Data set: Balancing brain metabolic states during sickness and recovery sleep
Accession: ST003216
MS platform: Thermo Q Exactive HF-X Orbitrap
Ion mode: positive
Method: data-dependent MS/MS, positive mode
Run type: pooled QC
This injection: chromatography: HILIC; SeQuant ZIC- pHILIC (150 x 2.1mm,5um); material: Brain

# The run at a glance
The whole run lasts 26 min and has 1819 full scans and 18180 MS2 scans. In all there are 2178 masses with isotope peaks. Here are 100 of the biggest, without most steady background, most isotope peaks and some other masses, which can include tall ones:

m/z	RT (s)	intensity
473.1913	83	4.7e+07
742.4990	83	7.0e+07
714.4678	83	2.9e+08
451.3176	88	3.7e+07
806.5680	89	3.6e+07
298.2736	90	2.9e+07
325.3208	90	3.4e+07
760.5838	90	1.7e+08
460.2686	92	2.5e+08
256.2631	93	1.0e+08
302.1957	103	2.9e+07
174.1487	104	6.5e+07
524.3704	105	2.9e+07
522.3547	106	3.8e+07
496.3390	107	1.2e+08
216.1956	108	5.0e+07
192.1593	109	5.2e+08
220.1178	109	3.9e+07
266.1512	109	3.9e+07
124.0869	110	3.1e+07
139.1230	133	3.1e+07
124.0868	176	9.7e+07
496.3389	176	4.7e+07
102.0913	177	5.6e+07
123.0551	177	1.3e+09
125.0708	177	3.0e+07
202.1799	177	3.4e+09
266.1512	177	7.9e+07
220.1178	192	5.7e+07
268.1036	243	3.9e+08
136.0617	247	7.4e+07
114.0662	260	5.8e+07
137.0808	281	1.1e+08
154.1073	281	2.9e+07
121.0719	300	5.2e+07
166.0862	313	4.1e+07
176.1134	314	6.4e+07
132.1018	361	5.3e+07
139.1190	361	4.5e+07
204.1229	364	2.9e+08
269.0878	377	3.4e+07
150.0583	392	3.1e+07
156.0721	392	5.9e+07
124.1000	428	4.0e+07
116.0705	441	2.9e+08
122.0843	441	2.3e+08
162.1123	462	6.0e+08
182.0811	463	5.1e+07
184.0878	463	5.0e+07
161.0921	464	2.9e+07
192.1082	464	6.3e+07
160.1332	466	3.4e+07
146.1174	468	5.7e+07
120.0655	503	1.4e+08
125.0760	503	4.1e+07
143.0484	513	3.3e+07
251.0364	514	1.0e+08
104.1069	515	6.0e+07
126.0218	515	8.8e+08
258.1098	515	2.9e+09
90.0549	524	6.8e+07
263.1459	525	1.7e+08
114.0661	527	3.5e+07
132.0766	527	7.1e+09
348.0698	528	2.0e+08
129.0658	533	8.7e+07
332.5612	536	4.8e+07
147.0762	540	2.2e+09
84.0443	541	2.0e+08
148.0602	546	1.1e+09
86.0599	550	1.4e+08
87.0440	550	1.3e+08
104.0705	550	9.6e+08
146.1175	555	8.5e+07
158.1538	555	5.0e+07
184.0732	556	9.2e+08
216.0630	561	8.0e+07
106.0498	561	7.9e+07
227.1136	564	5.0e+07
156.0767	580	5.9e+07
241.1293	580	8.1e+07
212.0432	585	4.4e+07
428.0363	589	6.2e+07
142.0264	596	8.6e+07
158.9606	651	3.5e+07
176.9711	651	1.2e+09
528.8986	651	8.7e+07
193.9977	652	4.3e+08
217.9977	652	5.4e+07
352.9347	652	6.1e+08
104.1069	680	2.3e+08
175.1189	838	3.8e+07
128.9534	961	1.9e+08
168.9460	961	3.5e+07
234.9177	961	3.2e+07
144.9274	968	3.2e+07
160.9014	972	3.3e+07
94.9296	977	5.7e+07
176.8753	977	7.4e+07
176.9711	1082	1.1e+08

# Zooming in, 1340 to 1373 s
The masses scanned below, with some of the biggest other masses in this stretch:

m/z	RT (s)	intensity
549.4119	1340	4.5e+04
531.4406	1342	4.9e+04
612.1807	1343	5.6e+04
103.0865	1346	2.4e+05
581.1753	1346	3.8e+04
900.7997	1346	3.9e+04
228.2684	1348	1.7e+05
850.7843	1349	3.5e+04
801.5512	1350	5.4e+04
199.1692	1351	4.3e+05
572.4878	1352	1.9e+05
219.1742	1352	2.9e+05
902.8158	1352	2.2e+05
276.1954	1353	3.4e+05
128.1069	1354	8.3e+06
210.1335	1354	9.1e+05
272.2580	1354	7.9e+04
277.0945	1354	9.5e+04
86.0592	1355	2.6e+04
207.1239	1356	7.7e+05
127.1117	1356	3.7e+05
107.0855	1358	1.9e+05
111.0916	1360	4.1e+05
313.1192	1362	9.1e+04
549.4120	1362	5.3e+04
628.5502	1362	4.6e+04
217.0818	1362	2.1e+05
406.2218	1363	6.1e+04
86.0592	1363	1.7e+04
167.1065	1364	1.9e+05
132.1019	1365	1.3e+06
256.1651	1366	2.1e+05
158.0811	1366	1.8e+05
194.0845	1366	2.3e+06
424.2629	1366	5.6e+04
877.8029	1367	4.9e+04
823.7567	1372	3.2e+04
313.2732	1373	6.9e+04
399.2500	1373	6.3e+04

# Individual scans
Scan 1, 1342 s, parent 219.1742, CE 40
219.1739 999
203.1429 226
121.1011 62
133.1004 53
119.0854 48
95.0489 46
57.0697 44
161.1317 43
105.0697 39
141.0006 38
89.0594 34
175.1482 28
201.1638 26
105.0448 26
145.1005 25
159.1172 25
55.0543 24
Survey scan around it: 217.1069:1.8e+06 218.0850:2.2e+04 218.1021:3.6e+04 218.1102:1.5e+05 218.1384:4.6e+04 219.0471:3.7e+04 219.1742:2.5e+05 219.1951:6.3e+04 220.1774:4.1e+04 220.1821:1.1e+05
Composition C15H23O+; not identified further. Estimated probability 1.00.
Peak assignments: 55.0543: C4H7+ loss of C11H16O; 57.0697: C4H9+ loss of C11H14O; 95.0489: C6H7O+ loss of C9H16; 105.0697: C8H9+ loss of C7H14O; 119.0854: C9H11+ loss of C6H12O; 121.1011: C9H13+ loss of C6H10O; 133.1004: C10H13+ loss of C5H10O; 145.1005: C11H13+ loss of C4H10O; 159.1172: C12H15+ loss of C3H8O; 161.1317: C12H17+ loss of C3H6O; 175.1482: C13H19+ loss of C2H4O; 201.1638: C15H21+ loss of H2O; 203.1429: C14H19O+ loss of CH4; 219.1739: C15H23O+ (precursor)

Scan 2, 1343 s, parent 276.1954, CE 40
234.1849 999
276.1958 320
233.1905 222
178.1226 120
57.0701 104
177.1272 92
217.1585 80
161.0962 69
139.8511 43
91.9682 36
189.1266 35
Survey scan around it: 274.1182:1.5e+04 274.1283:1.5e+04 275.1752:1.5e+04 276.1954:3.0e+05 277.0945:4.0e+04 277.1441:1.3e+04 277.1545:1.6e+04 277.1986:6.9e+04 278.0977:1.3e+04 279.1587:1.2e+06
Composition C17H26NO2+; not identified further. Estimated probability 0.93.
Peak assignments: 57.0701: C4H9+; 161.0962: C11H13O+ loss of C6H13NO; 177.1272: C12H17O+ loss of C5H9NO; 178.1226: C11H16NO+ loss of C6H10O; 217.1585: C15H21O+ loss of C2H5NO; 233.1905: C16H25O+ loss of HNCO; 234.1849: C15H24NO+ loss of C2H2O; 276.1958: C17H26NO2+ (precursor)

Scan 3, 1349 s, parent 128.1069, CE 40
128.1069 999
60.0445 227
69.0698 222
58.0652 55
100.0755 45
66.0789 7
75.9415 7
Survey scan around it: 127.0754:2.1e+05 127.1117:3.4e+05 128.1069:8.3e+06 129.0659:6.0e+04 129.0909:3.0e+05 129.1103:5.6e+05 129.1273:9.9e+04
Composition C7H14NO+; not identified further. Estimated probability 1.00.
Peak assignments: 58.0652: C3H8N+ loss of C4H6O; 60.0445: C2H6NO+ loss of C5H8; 69.0698: C5H9+ loss of C2H5NO; 100.0755: C5H10NO+ loss of C2H4; 128.1069: C7H14NO+ (precursor)

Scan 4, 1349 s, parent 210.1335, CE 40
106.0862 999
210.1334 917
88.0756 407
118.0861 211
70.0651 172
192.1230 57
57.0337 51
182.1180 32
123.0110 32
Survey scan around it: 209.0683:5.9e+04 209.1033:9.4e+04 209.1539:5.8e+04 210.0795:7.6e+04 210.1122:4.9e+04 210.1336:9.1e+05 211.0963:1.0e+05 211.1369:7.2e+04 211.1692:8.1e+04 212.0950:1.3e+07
Composition C8H20NO5+; not identified further. Estimated probability 1.00. Class: Organonitrogen compounds.
Peak assignments: 57.0337: C3H5O+; 70.0651: C4H8N+; 88.0756: C4H10NO+ loss of C4H10O4; 106.0862: C4H12NO2+ loss of C4H8O3; 118.0861: C5H12NO2+ loss of C3H8O3; 192.1230: C8H18NO4+ loss of H2O; 210.1334: C8H20NO5+ (precursor)

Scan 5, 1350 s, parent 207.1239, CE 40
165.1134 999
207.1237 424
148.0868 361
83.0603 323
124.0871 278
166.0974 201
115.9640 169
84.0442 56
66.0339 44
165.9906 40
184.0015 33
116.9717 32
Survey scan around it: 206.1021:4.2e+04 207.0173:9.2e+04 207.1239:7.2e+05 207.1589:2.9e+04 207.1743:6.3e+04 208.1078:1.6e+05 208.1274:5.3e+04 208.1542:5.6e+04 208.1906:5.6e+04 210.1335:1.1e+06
Composition C10H15N4O+; not identified further. Estimated probability 0.95.
Peak assignments: 66.0339: C4H4N+ loss of C6H11N3O; 83.0603: C4H7N2+ loss of C6H8N2O; 84.0442: C4H6NO+ loss of C6H9N3; 124.0871: C6H10N3+ loss of C4H5NO; 148.0868: C8H10N3+ loss of C2H5NO; 165.1134: C8H13N4+ loss of C2H2O; 166.0974: C8H12N3O+ loss of C2H3N; 207.1237: C10H15N4O+ (precursor)

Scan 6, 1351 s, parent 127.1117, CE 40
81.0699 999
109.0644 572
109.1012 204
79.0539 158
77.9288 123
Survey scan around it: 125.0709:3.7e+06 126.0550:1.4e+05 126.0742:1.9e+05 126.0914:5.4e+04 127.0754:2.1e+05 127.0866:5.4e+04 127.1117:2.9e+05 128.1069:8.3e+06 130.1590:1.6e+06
Composition C8H15O+; not identified further. Possibly formed in the source. Estimated probability 1.00.
Peak assignments: 79.0539: C6H7+; 81.0699: C6H9+ loss of C2H6O; 109.1012: C8H13+ loss of H2O

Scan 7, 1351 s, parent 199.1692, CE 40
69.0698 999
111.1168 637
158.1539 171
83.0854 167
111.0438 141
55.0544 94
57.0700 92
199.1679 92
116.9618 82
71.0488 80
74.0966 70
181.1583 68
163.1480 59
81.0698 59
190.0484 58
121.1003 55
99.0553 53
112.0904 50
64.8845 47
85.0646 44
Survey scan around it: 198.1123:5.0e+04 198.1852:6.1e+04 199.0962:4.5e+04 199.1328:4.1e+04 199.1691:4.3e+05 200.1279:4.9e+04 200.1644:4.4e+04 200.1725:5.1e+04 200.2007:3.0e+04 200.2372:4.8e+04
Composition C12H23O2+; not identified further. Estimated probability 1.00.
Peak assignments: 55.0544: C4H7+ loss of C8H16O2; 57.0700: C4H9+ loss of C8H14O2; 69.0698: C5H9+ loss of C7H14O2; 71.0488: C4H7O+ loss of C8H16O; 81.0698: C6H9+ loss of C6H14O2; 83.0854: C6H11+ loss of C6H12O2; 85.0646: C5H9O+ loss of C7H14O; 111.1168: C8H15+ loss of C4H8O2; 121.1003: C9H13+; 163.1480: C12H19+ loss of 2 H2O; 181.1583: C12H21O+ loss of H2O; 199.1679: C12H23O2+ (precursor)

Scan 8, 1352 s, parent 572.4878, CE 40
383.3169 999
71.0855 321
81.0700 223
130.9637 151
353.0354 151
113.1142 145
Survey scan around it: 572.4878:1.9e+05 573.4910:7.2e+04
triacylglycerol; TG 30:0; C33H62O6; [M+NH4]+.
Peak assignments: 71.0855: C5H11+; 81.0700: C6H9+

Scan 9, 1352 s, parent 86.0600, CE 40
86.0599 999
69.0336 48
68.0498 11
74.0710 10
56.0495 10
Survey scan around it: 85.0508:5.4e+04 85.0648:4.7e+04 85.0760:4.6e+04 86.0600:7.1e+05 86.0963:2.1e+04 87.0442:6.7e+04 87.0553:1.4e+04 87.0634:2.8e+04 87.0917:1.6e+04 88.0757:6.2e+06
Composition C4H8NO+; not identified further. Possibly formed in the source. Estimated probability 1.00.
Peak assignments: 56.0495: C3H6N+ loss of CH2O; 68.0498: C4H6N+ loss of H2O; 69.0336: C4H5O+ loss of NH3; 86.0599: C4H8NO+ (precursor)

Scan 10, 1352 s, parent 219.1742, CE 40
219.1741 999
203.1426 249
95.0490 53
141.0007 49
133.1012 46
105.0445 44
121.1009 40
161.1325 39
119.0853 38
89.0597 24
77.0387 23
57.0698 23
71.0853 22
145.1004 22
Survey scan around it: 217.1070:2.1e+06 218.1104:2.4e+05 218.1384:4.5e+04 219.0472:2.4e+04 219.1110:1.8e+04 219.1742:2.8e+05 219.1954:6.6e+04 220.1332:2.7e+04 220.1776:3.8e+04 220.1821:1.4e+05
Composition C15H23O+; not identified further. Estimated probability 1.00.
Peak assignments: 57.0698: C4H9+ loss of C11H14O; 71.0853: C5H11+ loss of C10H12O; 77.0387: C6H5+ loss of C9H18O; 95.0490: C6H7O+ loss of C9H16; 119.0853: C9H11+ loss of C6H12O; 121.1009: C9H13+ loss of C6H10O; 133.1012: C10H13+ loss of C5H10O; 145.1004: C11H13+ loss of C4H10O; 161.1325: C12H17+ loss of C3H6O; 203.1426: C14H19O+ loss of CH4; 219.1741: C15H23O+ (precursor)

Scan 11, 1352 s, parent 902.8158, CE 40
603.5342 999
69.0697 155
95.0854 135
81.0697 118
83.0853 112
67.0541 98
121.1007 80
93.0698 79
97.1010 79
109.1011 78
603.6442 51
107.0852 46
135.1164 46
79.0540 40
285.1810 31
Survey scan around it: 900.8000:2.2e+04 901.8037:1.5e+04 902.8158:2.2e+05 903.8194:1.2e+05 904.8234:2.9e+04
Level 3: TG 54:3 | C57H104O6 | [M+NH4]+.
Peak assignments: 67.0541: C5H7+; 69.0697: C5H9+; 79.0540: C6H7+; 81.0697: C6H9+; 83.0853: C6H11+; 93.0698: C7H9+; 95.0854: C7H11+; 97.1010: C7H13+; 107.0852: C8H11+; 109.1011: C8H13+; 121.1007: C9H13+; 135.1164: C10H15+; 603.5342: C39H71O4+; 603.6442: C42H83O+

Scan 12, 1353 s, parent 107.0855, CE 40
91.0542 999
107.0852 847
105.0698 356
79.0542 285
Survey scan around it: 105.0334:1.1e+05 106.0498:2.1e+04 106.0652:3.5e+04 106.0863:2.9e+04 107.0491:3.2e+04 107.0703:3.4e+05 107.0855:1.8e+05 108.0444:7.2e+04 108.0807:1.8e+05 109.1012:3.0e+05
Composition C8H11+; not identified further. Estimated probability 1.00.
Peak assignments: 79.0542: C6H7+ loss of C2H4; 91.0542: C7H7+ loss of CH4; 107.0852: C8H11+ (precursor)
Ranked candidates for C8H12O [M+H-H2O]+: 2,5-dimethylcyclohexa-2,4-dien-1-ol, CC1=CC=C(C)C(O)C1 0.07; 1,5-dimethylcyclohexa-2,4-dien-1-ol, CC1=CC=CC(C)(O)C1 0.06; 1,4-dimethylcyclohexa-2,4-dien-1-ol, CC1=CCC(C)(O)C=C1 0.05; something else 0.82

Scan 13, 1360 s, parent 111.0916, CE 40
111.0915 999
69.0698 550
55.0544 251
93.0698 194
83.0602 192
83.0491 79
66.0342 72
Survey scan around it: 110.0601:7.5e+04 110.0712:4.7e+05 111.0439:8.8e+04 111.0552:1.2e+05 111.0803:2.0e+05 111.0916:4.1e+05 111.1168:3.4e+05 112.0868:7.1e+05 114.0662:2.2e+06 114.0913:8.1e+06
Composition C6H11N2+; not identified further. A better scan would help confirm this. Estimated probability 0.98. The spectrum may be mixed.
Peak assignments: 55.0544: C4H7+ loss of C2H4N2; 66.0342: C4H4N+ loss of C2H7N; 69.0698: C5H9+ loss of CH2N2; 83.0602: C4H7N2+ loss of C2H4; 111.0915: C6H11N2+ (precursor)

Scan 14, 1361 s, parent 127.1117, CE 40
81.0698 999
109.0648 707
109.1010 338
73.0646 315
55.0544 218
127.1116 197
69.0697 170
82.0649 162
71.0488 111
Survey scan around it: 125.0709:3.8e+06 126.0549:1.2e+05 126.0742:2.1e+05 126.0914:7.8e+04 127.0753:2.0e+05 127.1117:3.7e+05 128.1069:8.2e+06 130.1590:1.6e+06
C8H15O+; most likely C8H14O as [M+H]+. No structure assigned. Estimated probability 0.88.
Peak assignments: 55.0544: C4H7+ loss of C4H8O; 69.0697: C5H9+ loss of C3H6O; 71.0488: C4H7O+ loss of C4H8; 73.0646: C4H9O+ loss of C4H6; 81.0698: C6H9+ loss of C2H6O; 109.1010: C8H13+ loss of H2O; 127.1116: C8H15O+ (precursor)

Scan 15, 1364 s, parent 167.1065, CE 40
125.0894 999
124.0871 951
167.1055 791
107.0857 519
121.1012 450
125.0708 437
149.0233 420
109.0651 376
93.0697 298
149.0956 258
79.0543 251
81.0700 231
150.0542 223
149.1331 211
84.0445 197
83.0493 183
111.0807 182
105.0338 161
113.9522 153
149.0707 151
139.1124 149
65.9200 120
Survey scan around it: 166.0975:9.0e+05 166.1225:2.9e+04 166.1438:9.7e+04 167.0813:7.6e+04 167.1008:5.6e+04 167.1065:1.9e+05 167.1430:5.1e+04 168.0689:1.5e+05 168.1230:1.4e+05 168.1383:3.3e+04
Composition C10H15O2+; not identified further. The spectrum may be mixed.

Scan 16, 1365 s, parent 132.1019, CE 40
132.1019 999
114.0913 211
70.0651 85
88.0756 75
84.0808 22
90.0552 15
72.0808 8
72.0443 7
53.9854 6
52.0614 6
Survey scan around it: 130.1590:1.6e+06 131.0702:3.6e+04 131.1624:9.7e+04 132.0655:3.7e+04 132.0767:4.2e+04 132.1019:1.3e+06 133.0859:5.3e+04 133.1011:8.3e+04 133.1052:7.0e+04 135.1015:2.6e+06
[M+H]+ of C6H13NO2; a weak lead is 4-(2-Hydroxyethyl)morpholine, OCCN1CCOCC1 or something close to it. Estimated probability 0.54.
Peak assignments: 70.0651: C4H8N+ loss of C2H6O2; 84.0808: C5H10N+ loss of CH4O2; 88.0756: C4H10NO+ loss of C2H4O; 90.0552: C3H8NO2+ loss of C3H6; 114.0913: C6H12NO+ loss of H2O; 132.1019: C6H14NO2+ (precursor)

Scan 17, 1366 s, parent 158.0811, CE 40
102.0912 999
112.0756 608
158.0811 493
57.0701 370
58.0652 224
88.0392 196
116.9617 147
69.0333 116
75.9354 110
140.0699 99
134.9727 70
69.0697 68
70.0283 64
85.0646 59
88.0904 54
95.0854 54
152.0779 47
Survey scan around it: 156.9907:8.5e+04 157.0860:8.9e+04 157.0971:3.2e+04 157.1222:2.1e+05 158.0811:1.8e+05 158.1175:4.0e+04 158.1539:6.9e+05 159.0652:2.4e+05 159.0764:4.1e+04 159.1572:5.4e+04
C7H12NO3+; most likely C7H11NO3 as [M+H]+. No structure assigned. Estimated probability 0.77. The spectrum may be mixed.
Peak assignments: 57.0701: C4H9+ loss of C3H3NO3; 58.0652: C3H8N+ loss of C4H4O3; 69.0333: C4H5O+ loss of C3H7NO2; 69.0697: C5H9+ loss of C2H3NO3; 70.0283: C3H4NO+ loss of C4H8O2; 85.0646: C5H9O+ loss of C2H3NO2; 88.0392: C3H6NO2+ loss of C4H6O; 102.0912: C5H12NO+ loss of C2O2; 112.0756: C6H10NO+ loss of CH2O2; 140.0699: C7H10NO2+ loss of H2O; 158.0811: C7H12NO3+ (precursor)

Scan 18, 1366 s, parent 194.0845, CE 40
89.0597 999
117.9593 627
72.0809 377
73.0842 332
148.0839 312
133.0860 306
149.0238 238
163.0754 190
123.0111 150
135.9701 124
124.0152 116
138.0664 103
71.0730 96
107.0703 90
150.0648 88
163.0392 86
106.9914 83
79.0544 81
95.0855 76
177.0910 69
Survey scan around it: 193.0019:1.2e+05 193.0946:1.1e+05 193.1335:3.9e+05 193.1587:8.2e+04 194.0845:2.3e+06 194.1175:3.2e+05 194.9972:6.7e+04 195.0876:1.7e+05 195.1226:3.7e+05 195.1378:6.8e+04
Tentative composition C7H16NO3S+. Some main peaks are unassigned, so the spectrum may be mixed.

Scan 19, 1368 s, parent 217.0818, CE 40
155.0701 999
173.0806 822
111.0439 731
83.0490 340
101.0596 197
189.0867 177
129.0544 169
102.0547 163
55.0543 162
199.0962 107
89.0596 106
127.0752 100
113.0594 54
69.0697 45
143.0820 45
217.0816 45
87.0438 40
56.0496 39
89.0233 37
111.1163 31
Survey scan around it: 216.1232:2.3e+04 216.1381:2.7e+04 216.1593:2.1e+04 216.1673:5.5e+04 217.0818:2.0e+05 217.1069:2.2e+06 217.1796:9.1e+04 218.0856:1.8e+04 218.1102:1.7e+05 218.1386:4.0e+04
C8H13N2O5+; most likely C8H12N2O5 as [M+H]+. No structure assigned. Estimated probability 0.87. Class: Carboxylic acids and derivatives. The spectrum may be mixed.
Peak assignments: 55.0543: C4H7+ loss of C4H6N2O5; 69.0697: C5H9+ loss of C3H4N2O5; 83.0490: C5H7O+ loss of C3H6N2O4; 89.0596: C4H9O2+ loss of C4H4N2O3; 101.0596: C5H9O2+ loss of C3H4N2O3; 102.0547: C4H8NO2+ loss of C4H5NO3; 111.0439: C6H7O2+ loss of C2H6N2O3; 113.0594: C6H9O2+ loss of C2H4N2O3; 127.0752: C7H11O2+ loss of CH2N2O3; 129.0544: C6H9O3+ loss of C2H4N2O2; 143.0820: C6H11N2O2+ loss of C2H2O3; 189.0867: C7H13N2O4+ loss of CO; 217.0816: C8H13N2O5+ (precursor)

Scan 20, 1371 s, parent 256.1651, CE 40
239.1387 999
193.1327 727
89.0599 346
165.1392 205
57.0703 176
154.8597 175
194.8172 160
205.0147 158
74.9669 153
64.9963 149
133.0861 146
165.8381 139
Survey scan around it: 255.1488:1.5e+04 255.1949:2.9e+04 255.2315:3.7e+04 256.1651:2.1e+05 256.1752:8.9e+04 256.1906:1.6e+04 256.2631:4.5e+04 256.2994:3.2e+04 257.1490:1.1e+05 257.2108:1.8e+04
C12H22N3O3+; most likely C12H18N2O3 as [M+NH4]+. No structure assigned. A better scan would help confirm this. Estimated probability 0.87.
Peak assignments: 57.0703: C4H9+ loss of C8H13N3O3; 165.1392: C10H17N2+ loss of C2H5NO3; 193.1327: C11H17N2O+ loss of CH5NO2; 239.1387: C12H19N2O3+ loss of NH3

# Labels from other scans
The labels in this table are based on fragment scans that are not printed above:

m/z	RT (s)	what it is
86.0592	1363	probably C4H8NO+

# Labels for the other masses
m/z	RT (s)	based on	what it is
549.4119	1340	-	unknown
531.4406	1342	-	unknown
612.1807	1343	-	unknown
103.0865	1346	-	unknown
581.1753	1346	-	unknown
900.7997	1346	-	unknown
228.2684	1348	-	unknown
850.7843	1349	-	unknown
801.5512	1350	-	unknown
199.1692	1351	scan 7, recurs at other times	C12H23O2+ (perhaps background, or a peak's tail)
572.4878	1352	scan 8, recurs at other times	TG 30:0, C33H62O6 [M+NH4]+ (perhaps background, or a peak's tail)
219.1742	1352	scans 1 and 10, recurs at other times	C15H23O+ (perhaps background, or a peak's tail)
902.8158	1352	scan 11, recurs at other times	TG 54:3, C57H104O6 [M+NH4]+ (perhaps background, or a peak's tail)
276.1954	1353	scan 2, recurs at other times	C17H26NO2+ (perhaps background, or a peak's tail)
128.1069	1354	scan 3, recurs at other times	C7H14NO+ (perhaps background, or a peak's tail)
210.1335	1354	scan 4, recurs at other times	C8H20NO5+ (perhaps background, or a peak's tail)
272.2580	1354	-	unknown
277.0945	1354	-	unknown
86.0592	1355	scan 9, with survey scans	probably an isotope peak of 84.0637, and not the ion that its scan alone suggests
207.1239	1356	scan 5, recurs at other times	C10H15N4O+ (perhaps background, or a peak's tail)
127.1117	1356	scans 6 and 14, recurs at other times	probably C8H14O [M+H]+ (perhaps background, or a peak's tail)
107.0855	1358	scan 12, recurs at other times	C8H11+ (perhaps background, or a peak's tail)
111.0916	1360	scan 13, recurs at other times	probably C6H11N2+ (the spectrum may be mixed) (perhaps background, or a peak's tail)
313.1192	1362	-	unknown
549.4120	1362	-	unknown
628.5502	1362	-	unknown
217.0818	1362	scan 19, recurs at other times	probably C8H12N2O5 [M+H]+ (the spectrum may be mixed) (perhaps background, or a peak's tail)
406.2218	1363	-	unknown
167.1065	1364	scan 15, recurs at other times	probably C10H15O2+ (the spectrum may be mixed) (perhaps background, or a peak's tail)
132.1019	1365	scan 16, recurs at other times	tentatively 4-(2-Hydroxyethyl)morpholine or an isomer, C6H13NO2 [M+H]+, usually a lab contaminant (perhaps background, or a peak's tail)
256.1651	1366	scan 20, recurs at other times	probably C12H18N2O3 [M+NH4]+ (perhaps background, or a peak's tail)
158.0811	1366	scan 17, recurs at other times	probably C7H11NO3 [M+H]+ (the spectrum may be mixed) (perhaps background, or a peak's tail)
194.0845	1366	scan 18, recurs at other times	tentatively C7H16NO3S+ (the spectrum may be mixed) (perhaps background, or a peak's tail)
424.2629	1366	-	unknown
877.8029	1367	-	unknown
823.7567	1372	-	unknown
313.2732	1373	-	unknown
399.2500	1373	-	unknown